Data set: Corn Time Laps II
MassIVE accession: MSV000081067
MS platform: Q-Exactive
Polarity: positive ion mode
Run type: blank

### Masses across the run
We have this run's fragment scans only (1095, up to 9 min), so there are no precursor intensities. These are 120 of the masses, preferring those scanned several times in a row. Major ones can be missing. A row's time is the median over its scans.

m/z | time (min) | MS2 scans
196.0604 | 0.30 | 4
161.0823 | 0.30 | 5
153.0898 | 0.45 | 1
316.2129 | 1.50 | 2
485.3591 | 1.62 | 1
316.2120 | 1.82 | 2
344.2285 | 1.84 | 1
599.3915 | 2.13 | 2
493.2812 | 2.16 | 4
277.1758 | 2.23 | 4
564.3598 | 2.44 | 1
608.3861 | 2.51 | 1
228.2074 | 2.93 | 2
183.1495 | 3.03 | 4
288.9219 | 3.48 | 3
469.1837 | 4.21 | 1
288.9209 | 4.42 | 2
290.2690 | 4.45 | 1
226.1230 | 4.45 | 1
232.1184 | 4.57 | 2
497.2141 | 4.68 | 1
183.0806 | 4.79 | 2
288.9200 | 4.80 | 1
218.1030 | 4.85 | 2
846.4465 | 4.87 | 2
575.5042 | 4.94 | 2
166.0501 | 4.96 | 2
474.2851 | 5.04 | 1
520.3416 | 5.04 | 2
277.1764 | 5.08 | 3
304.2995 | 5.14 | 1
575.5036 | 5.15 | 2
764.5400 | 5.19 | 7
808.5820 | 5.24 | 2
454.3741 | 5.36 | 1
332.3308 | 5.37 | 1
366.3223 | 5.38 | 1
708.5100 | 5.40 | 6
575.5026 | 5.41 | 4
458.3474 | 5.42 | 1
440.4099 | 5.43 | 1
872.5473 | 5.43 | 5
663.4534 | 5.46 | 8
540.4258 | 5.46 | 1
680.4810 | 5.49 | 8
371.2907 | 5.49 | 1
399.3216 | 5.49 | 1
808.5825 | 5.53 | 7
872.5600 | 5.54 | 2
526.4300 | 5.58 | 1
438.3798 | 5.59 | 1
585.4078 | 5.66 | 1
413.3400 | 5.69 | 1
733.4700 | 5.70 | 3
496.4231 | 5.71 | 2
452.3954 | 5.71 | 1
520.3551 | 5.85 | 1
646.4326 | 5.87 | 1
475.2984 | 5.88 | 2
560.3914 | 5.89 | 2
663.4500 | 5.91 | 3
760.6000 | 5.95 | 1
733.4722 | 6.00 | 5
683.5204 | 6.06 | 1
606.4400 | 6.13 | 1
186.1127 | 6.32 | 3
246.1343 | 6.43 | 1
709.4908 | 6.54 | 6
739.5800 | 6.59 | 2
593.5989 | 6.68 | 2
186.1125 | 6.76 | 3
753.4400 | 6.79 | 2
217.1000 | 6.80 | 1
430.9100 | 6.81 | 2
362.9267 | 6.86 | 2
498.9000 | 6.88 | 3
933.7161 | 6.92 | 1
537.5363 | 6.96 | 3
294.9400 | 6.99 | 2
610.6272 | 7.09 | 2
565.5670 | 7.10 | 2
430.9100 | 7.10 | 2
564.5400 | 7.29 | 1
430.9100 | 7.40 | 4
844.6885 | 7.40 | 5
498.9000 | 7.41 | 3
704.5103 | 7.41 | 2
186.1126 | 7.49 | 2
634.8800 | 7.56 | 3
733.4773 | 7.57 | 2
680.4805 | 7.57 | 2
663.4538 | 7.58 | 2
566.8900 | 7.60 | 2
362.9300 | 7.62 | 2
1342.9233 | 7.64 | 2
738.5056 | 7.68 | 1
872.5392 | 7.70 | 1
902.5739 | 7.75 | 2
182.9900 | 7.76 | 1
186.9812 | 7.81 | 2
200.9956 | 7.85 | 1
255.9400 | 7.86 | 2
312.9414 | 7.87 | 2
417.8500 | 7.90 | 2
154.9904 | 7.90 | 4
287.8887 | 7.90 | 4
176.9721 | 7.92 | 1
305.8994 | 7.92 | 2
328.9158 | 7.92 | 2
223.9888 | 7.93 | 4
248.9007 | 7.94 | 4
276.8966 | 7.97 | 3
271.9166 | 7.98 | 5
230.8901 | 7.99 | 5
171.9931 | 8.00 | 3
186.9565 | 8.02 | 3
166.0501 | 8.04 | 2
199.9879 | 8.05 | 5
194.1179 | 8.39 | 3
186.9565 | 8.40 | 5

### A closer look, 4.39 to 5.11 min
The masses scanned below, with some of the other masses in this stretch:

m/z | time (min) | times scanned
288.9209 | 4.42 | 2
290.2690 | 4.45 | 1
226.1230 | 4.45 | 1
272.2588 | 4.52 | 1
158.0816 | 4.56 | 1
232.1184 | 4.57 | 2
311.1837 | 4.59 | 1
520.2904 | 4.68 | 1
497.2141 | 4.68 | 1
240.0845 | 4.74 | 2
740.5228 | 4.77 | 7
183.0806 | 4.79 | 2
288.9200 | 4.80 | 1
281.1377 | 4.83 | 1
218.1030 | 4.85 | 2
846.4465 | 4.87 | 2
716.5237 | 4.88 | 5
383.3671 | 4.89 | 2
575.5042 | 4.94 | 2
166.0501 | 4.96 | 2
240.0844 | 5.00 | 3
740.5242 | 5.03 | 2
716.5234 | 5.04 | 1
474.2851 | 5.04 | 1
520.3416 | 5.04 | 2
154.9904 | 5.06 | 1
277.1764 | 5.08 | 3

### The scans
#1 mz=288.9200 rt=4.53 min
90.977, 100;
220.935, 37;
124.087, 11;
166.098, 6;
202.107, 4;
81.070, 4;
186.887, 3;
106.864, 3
Reads as inorganic or metal-containing ion.

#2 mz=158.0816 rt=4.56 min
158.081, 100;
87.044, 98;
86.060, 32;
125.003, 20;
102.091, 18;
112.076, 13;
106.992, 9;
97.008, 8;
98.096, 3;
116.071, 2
Ion formula probably C7H12NO3+.
Peak formulas, by exact mass: 158.081: C7H12NO3+ precursor | 112.076: C6H10NO+ (CH2O2 lost) | 102.091: C5H12NO+ (C2O2 lost) | 87.044: C4H7O2+ (C3H5NO lost) | 86.060: C4H8NO+ (C3H4O2 lost)

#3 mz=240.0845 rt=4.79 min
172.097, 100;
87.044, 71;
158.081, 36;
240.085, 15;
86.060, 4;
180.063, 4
C9H15NNaO5+; most likely C9H15NO5 as [M+Na]+. No structure assigned. This ion alone may not settle the call.
Peak formulas, by exact mass: 240.085: C9H15NNaO5+ precursor | 172.097: C8H14NO3+ (CHNaO2 lost) | 158.081: C7H12NO3+ (C2H3NaO2 lost) | 87.044: C4H7O2+ | 86.060: C4H8NO+

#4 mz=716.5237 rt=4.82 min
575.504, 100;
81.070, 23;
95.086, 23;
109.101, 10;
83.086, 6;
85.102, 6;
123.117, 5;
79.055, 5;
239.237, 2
PE 34:2, C39H74NO8P, [M+H]+; phosphatidylethanolamine by its class-specific fragments. Sum composition; the individual chains are not resolved.
Peak formulas, by exact mass: 575.504: C37H67O4+ | 123.117: C9H15+ | 109.101: C8H13+ | 95.086: C7H11+ | 85.102: C6H13+ | 83.086: C6H11+ | 81.070: C6H9+ | 79.055: C6H7+

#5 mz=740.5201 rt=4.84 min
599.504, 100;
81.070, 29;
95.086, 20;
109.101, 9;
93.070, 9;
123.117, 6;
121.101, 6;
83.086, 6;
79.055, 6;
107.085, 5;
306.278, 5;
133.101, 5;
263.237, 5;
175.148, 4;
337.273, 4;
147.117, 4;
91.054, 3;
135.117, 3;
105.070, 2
phosphatidylethanolamine; PE 36:4; C41H74NO8P; [M+H]+. Sum composition; the individual chains are not resolved.
Peak formulas, by exact mass: 599.504: C39H67O4+ | 306.278: C20H36NO+ | 263.237: C18H31O+ | 133.101: C10H13+ | 123.117: C9H15+ | 121.101: C9H13+ | 109.101: C8H13+ | 107.085: C8H11+ | 95.086: C7H11+ | 93.070: C7H9+ | 83.086: C6H11+ | 81.070: C6H9+ | 79.055: C6H7+

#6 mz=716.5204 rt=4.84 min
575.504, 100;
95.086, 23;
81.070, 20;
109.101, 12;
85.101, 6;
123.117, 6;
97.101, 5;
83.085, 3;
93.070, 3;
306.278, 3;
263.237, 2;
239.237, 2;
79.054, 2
Level 3: PE 34:2 | C39H74NO8P | [M+H]+.
Peak formulas, by exact mass: 575.504: C37H67O4+ | 123.117: C9H15+ | 109.101: C8H13+ | 97.101: C7H13+ | 95.086: C7H11+ | 85.101: C6H13+ | 81.070: C6H9+

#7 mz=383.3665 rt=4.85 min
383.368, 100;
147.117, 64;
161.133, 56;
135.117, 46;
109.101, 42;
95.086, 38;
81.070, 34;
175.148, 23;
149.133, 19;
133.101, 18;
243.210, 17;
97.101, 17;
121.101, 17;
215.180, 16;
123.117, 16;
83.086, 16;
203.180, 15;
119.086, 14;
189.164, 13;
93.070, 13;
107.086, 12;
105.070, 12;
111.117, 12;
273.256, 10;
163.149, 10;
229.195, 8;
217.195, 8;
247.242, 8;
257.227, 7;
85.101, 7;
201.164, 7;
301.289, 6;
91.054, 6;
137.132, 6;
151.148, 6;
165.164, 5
Composition C28H47+; not identified further. Class: Steroids and steroid derivatives.
Peak formulas, by exact mass: 383.368: C28H47+ precursor | 301.289: C22H37+ (C6H10 lost) | 273.256: C20H33+ | 257.227: C19H29+ | 247.242: C18H31+ | 243.210: C18H27+ | 229.195: C17H25+ | 217.195: C16H25+ | 215.180: C16H23+ | 203.180: C15H23+ | 201.164: C15H21+ | 189.164: C14H21+ | 175.148: C13H19+ | 165.164: C12H21+ | 163.149: C12H19+ | 161.133: C12H17+ | 151.148: C11H19+ | 149.133: C11H17+ | 147.117: C11H15+ | 137.132: C10H17+ | 135.117: C10H15+ | 133.101: C10H13+ | 123.117: C9H15+ | 121.101: C9H13+ | 119.086: C9H11+ | 111.117: C8H15+ | 109.101: C8H13+ | 107.086: C8H11+ | 105.070: C8H9+ | 97.101: C7H13+ | 95.086: C7H11+ | 93.070: C7H9+ | 91.054: C7H7+ | 85.101: C6H13+ | 83.086: C6H11+ | 81.070: C6H9+
Chance of each structure: Campesterol, CC(C)C(C)CCC(C)C1CCC2C3CC=C4CC(O)CCC4(C)C3CCC12C as [M+H-H2O]+, p=0.26 | 6alpha-hydroxycampestanol, CC(C)C(C)CCC(C)C1CCC2C3CC(O)C4CC(O)CCC4(C)C3CCC12C as [M+H-2H2O]+, p=0.04 | something else, p=0.70

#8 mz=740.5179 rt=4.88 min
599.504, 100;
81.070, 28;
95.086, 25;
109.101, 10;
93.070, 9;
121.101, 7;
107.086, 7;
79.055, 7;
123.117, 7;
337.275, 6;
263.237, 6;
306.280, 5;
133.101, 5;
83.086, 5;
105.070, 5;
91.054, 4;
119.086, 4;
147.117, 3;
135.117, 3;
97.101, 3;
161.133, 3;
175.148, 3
Composition C41H75NO8P+; not identified further.
Peak formulas, by exact mass: 599.504: C39H67O4+ | 337.275: C21H37O3+ | 306.280: C20H36NO+ | 263.237: C18H31O+ | 133.101: C10H13+ | 123.117: C9H15+ | 121.101: C9H13+ | 119.086: C9H11+ | 109.101: C8H13+ | 107.086: C8H11+ | 105.070: C8H9+ | 95.086: C7H11+ | 93.070: C7H9+ | 91.054: C7H7+ | 83.086: C6H11+ | 81.070: C6H9+ | 79.055: C6H7+

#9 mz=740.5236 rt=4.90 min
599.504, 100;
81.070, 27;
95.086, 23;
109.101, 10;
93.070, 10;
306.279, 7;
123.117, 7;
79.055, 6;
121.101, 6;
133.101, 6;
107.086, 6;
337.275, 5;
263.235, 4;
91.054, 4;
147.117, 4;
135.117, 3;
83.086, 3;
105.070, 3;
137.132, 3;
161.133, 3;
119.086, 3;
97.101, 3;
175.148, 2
[M+H]+ of PE 36:4, C41H74NO8P (rule-based lipid annotation).
Peak formulas, by exact mass: 599.504: C39H67O4+ | 337.275: C21H37O3+ | 306.279: C20H36NO+ | 263.235: C18H31O+ | 133.101: C10H13+ | 123.117: C9H15+ | 121.101: C9H13+ | 109.101: C8H13+ | 107.086: C8H11+ | 95.086: C7H11+ | 93.070: C7H9+ | 91.054: C7H7+ | 81.070: C6H9+ | 79.055: C6H7+

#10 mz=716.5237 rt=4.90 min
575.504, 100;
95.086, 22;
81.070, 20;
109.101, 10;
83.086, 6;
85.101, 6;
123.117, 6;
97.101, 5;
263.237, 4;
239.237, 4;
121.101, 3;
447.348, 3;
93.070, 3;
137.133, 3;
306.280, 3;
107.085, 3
Lipid: PE 34:2 (C39H74NO8P, [M+H]+).
Peak formulas, by exact mass: 575.504: C37H67O4+ | 263.237: C18H31O+ | 123.117: C9H15+ | 109.101: C8H13+ | 97.101: C7H13+ | 95.086: C7H11+ | 85.101: C6H13+ | 83.086: C6H11+ | 81.070: C6H9+

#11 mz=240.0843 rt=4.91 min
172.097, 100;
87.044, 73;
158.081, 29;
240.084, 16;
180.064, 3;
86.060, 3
C9H15NNaO5+; most likely C9H15NO5 as [M+Na]+. No structure assigned. This ion alone may not settle the call.
Peak formulas, by exact mass: 240.084: C9H15NNaO5+ precursor | 172.097: C8H14NO3+ (CHNaO2 lost) | 158.081: C7H12NO3+ (C2H3NaO2 lost) | 87.044: C4H7O2+

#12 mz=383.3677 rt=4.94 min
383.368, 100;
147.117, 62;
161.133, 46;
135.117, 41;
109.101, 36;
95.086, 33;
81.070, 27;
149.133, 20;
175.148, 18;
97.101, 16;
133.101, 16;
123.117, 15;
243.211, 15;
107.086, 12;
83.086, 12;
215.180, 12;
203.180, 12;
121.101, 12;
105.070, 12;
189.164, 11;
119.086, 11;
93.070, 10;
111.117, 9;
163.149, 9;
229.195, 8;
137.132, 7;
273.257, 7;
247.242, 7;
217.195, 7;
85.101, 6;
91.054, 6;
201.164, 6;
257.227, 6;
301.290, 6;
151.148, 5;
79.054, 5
Composition C28H47+; not identified further.
Peak formulas, by exact mass: 383.368: C28H47+ precursor | 301.290: C22H37+ (C6H10 lost) | 273.257: C20H33+ | 257.227: C19H29+ | 247.242: C18H31+ | 243.211: C18H27+ | 229.195: C17H25+ | 217.195: C16H25+ | 215.180: C16H23+ | 203.180: C15H23+ | 201.164: C15H21+ | 189.164: C14H21+ | 175.148: C13H19+ | 163.149: C12H19+ | 161.133: C12H17+ | 151.148: C11H19+ | 149.133: C11H17+ | 147.117: C11H15+ | 137.132: C10H17+ | 135.117: C10H15+ | 133.101: C10H13+ | 123.117: C9H15+ | 121.101: C9H13+ | 119.086: C9H11+ | 111.117: C8H15+ | 109.101: C8H13+ | 107.086: C8H11+ | 105.070: C8H9+ | 97.101: C7H13+ | 95.086: C7H11+ | 93.070: C7H9+ | 91.054: C7H7+ | 85.101: C6H13+ | 83.086: C6H11+ | 81.070: C6H9+ | 79.054: C6H7+

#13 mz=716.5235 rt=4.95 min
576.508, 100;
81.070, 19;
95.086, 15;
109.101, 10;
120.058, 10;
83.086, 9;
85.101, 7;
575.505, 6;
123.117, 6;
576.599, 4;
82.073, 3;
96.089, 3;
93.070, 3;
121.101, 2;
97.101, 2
C39H75NO8P+; most likely C39H74NO8P as [M+H]+. No structure assigned. Class: Glycerophospholipids.
Peak formulas, by exact mass: 576.508: C37H68O4+• | 575.505: C37H67O4+ | 123.117: C9H15+ | 109.101: C8H13+ | 95.086: C7H11+ | 85.101: C6H13+ | 83.086: C6H11+ | 81.070: C6H9+

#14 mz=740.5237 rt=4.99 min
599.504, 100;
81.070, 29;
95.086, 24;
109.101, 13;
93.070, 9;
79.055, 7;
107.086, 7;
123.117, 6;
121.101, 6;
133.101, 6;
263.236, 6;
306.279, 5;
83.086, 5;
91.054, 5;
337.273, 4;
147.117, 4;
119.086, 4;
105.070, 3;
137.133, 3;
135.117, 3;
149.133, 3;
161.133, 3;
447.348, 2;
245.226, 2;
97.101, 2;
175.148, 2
Lipid: PE 36:4 (C41H74NO8P, [M+H]+).
Peak formulas, by exact mass: 599.504: C39H67O4+ | 337.273: C21H37O3+ | 306.279: C20H36NO+ | 263.236: C18H31O+ | 133.101: C10H13+ | 123.117: C9H15+ | 121.101: C9H13+ | 109.101: C8H13+ | 107.086: C8H11+ | 95.086: C7H11+ | 93.070: C7H9+ | 91.054: C7H7+ | 83.086: C6H11+ | 81.070: C6H9+ | 79.055: C6H7+

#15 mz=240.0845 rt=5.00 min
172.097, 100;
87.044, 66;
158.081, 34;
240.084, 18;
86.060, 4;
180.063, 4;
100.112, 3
C9H15NNaO5+; most likely C9H15NO5 as [M+Na]+. No structure assigned. This ion alone may not settle the call.
Peak formulas, by exact mass: 240.084: C9H15NNaO5+ precursor | 172.097: C8H14NO3+ (CHNaO2 lost) | 158.081: C7H12NO3+ (C2H3NaO2 lost) | 87.044: C4H7O2+

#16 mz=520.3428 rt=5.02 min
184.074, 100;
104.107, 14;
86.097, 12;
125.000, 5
LPC 18:2, C26H50NO7P, [M+H]+; lysophosphatidylcholine by its class-specific fragments.
Peak formulas, by exact mass: 184.074: C5H15NO4P+ | 125.000: C2H6O4P+ | 104.107: C5H14NO+ | 86.097: C5H12N+

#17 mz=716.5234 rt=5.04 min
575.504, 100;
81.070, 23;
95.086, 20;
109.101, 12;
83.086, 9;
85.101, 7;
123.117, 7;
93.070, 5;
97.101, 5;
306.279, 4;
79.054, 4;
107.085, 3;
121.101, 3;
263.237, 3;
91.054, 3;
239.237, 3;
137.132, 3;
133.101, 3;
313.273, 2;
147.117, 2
Level 3: PE 34:2 | C39H74NO8P | [M+H]+.
Peak formulas, by exact mass: 575.504: C37H67O4+ | 306.279: C20H36NO+ | 123.117: C9H15+ | 109.101: C8H13+ | 97.101: C7H13+ | 95.086: C7H11+ | 93.070: C7H9+ | 85.101: C6H13+ | 83.086: C6H11+ | 81.070: C6H9+ | 79.054: C6H7+

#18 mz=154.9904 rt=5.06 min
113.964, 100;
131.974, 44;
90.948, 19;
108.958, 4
Reads as inorganic or metal-containing ion.

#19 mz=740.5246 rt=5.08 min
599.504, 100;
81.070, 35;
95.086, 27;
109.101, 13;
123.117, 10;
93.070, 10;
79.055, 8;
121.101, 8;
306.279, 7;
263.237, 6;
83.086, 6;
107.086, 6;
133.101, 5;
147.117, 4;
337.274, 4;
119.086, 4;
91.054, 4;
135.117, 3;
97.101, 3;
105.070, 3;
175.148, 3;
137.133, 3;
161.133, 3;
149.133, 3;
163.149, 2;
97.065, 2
Fragments are those of a phosphatidylethanolamine. Mass fits PE 36:4, C41H74NO8P, as [M+H]+.
Peak formulas, by exact mass: 599.504: C39H67O4+ | 337.274: C21H37O3+ | 306.279: C20H36NO+ | 263.237: C18H31O+ | 147.117: C11H15+ | 133.101: C10H13+ | 123.117: C9H15+ | 121.101: C9H13+ | 109.101: C8H13+ | 107.086: C8H11+ | 95.086: C7H11+ | 93.070: C7H9+ | 83.086: C6H11+ | 81.070: C6H9+ | 79.055: C6H7+

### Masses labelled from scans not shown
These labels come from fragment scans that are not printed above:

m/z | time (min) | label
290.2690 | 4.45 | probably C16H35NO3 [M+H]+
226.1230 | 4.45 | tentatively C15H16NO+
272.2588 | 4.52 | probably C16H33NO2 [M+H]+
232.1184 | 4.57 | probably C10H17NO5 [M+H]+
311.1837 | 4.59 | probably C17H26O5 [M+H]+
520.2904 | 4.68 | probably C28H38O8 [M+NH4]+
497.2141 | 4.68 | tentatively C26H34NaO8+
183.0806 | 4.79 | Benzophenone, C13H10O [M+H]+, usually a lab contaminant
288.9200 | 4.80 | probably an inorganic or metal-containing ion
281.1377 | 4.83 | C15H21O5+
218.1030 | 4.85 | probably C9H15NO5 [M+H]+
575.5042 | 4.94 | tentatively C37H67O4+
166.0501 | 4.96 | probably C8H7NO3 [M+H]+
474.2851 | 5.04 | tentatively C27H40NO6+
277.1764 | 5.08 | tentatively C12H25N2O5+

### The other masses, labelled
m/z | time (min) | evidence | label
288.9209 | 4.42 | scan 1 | probably an inorganic or metal-containing ion
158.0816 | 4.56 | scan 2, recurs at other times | tentatively C7H12NO3+ (perhaps background, or a peak's tail)
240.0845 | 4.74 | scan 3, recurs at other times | probably C9H15NO5 [M+Na]+ (perhaps background, or a peak's tail)
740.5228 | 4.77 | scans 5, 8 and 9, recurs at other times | PE 36:4, C41H74NO8P [M+H]+ (perhaps background, or a peak's tail)
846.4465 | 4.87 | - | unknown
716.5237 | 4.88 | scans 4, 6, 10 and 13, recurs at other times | PE 34:2, C39H74NO8P [M+H]+ (perhaps background, or a peak's tail)
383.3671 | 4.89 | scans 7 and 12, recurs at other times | C28H47+ (perhaps background, or a peak's tail)
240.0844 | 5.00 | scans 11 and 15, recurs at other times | probably C9H15NO5 [M+Na]+ (perhaps background, or a peak's tail)
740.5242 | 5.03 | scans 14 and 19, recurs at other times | PE 36:4, C41H74NO8P [M+H]+ (perhaps background, or a peak's tail)
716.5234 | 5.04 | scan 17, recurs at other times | PE 34:2, C39H74NO8P [M+H]+ (perhaps background, or a peak's tail)
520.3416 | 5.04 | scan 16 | LPC 18:2, C26H50NO7P [M+H]+
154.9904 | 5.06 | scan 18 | probably an inorganic or metal-containing ion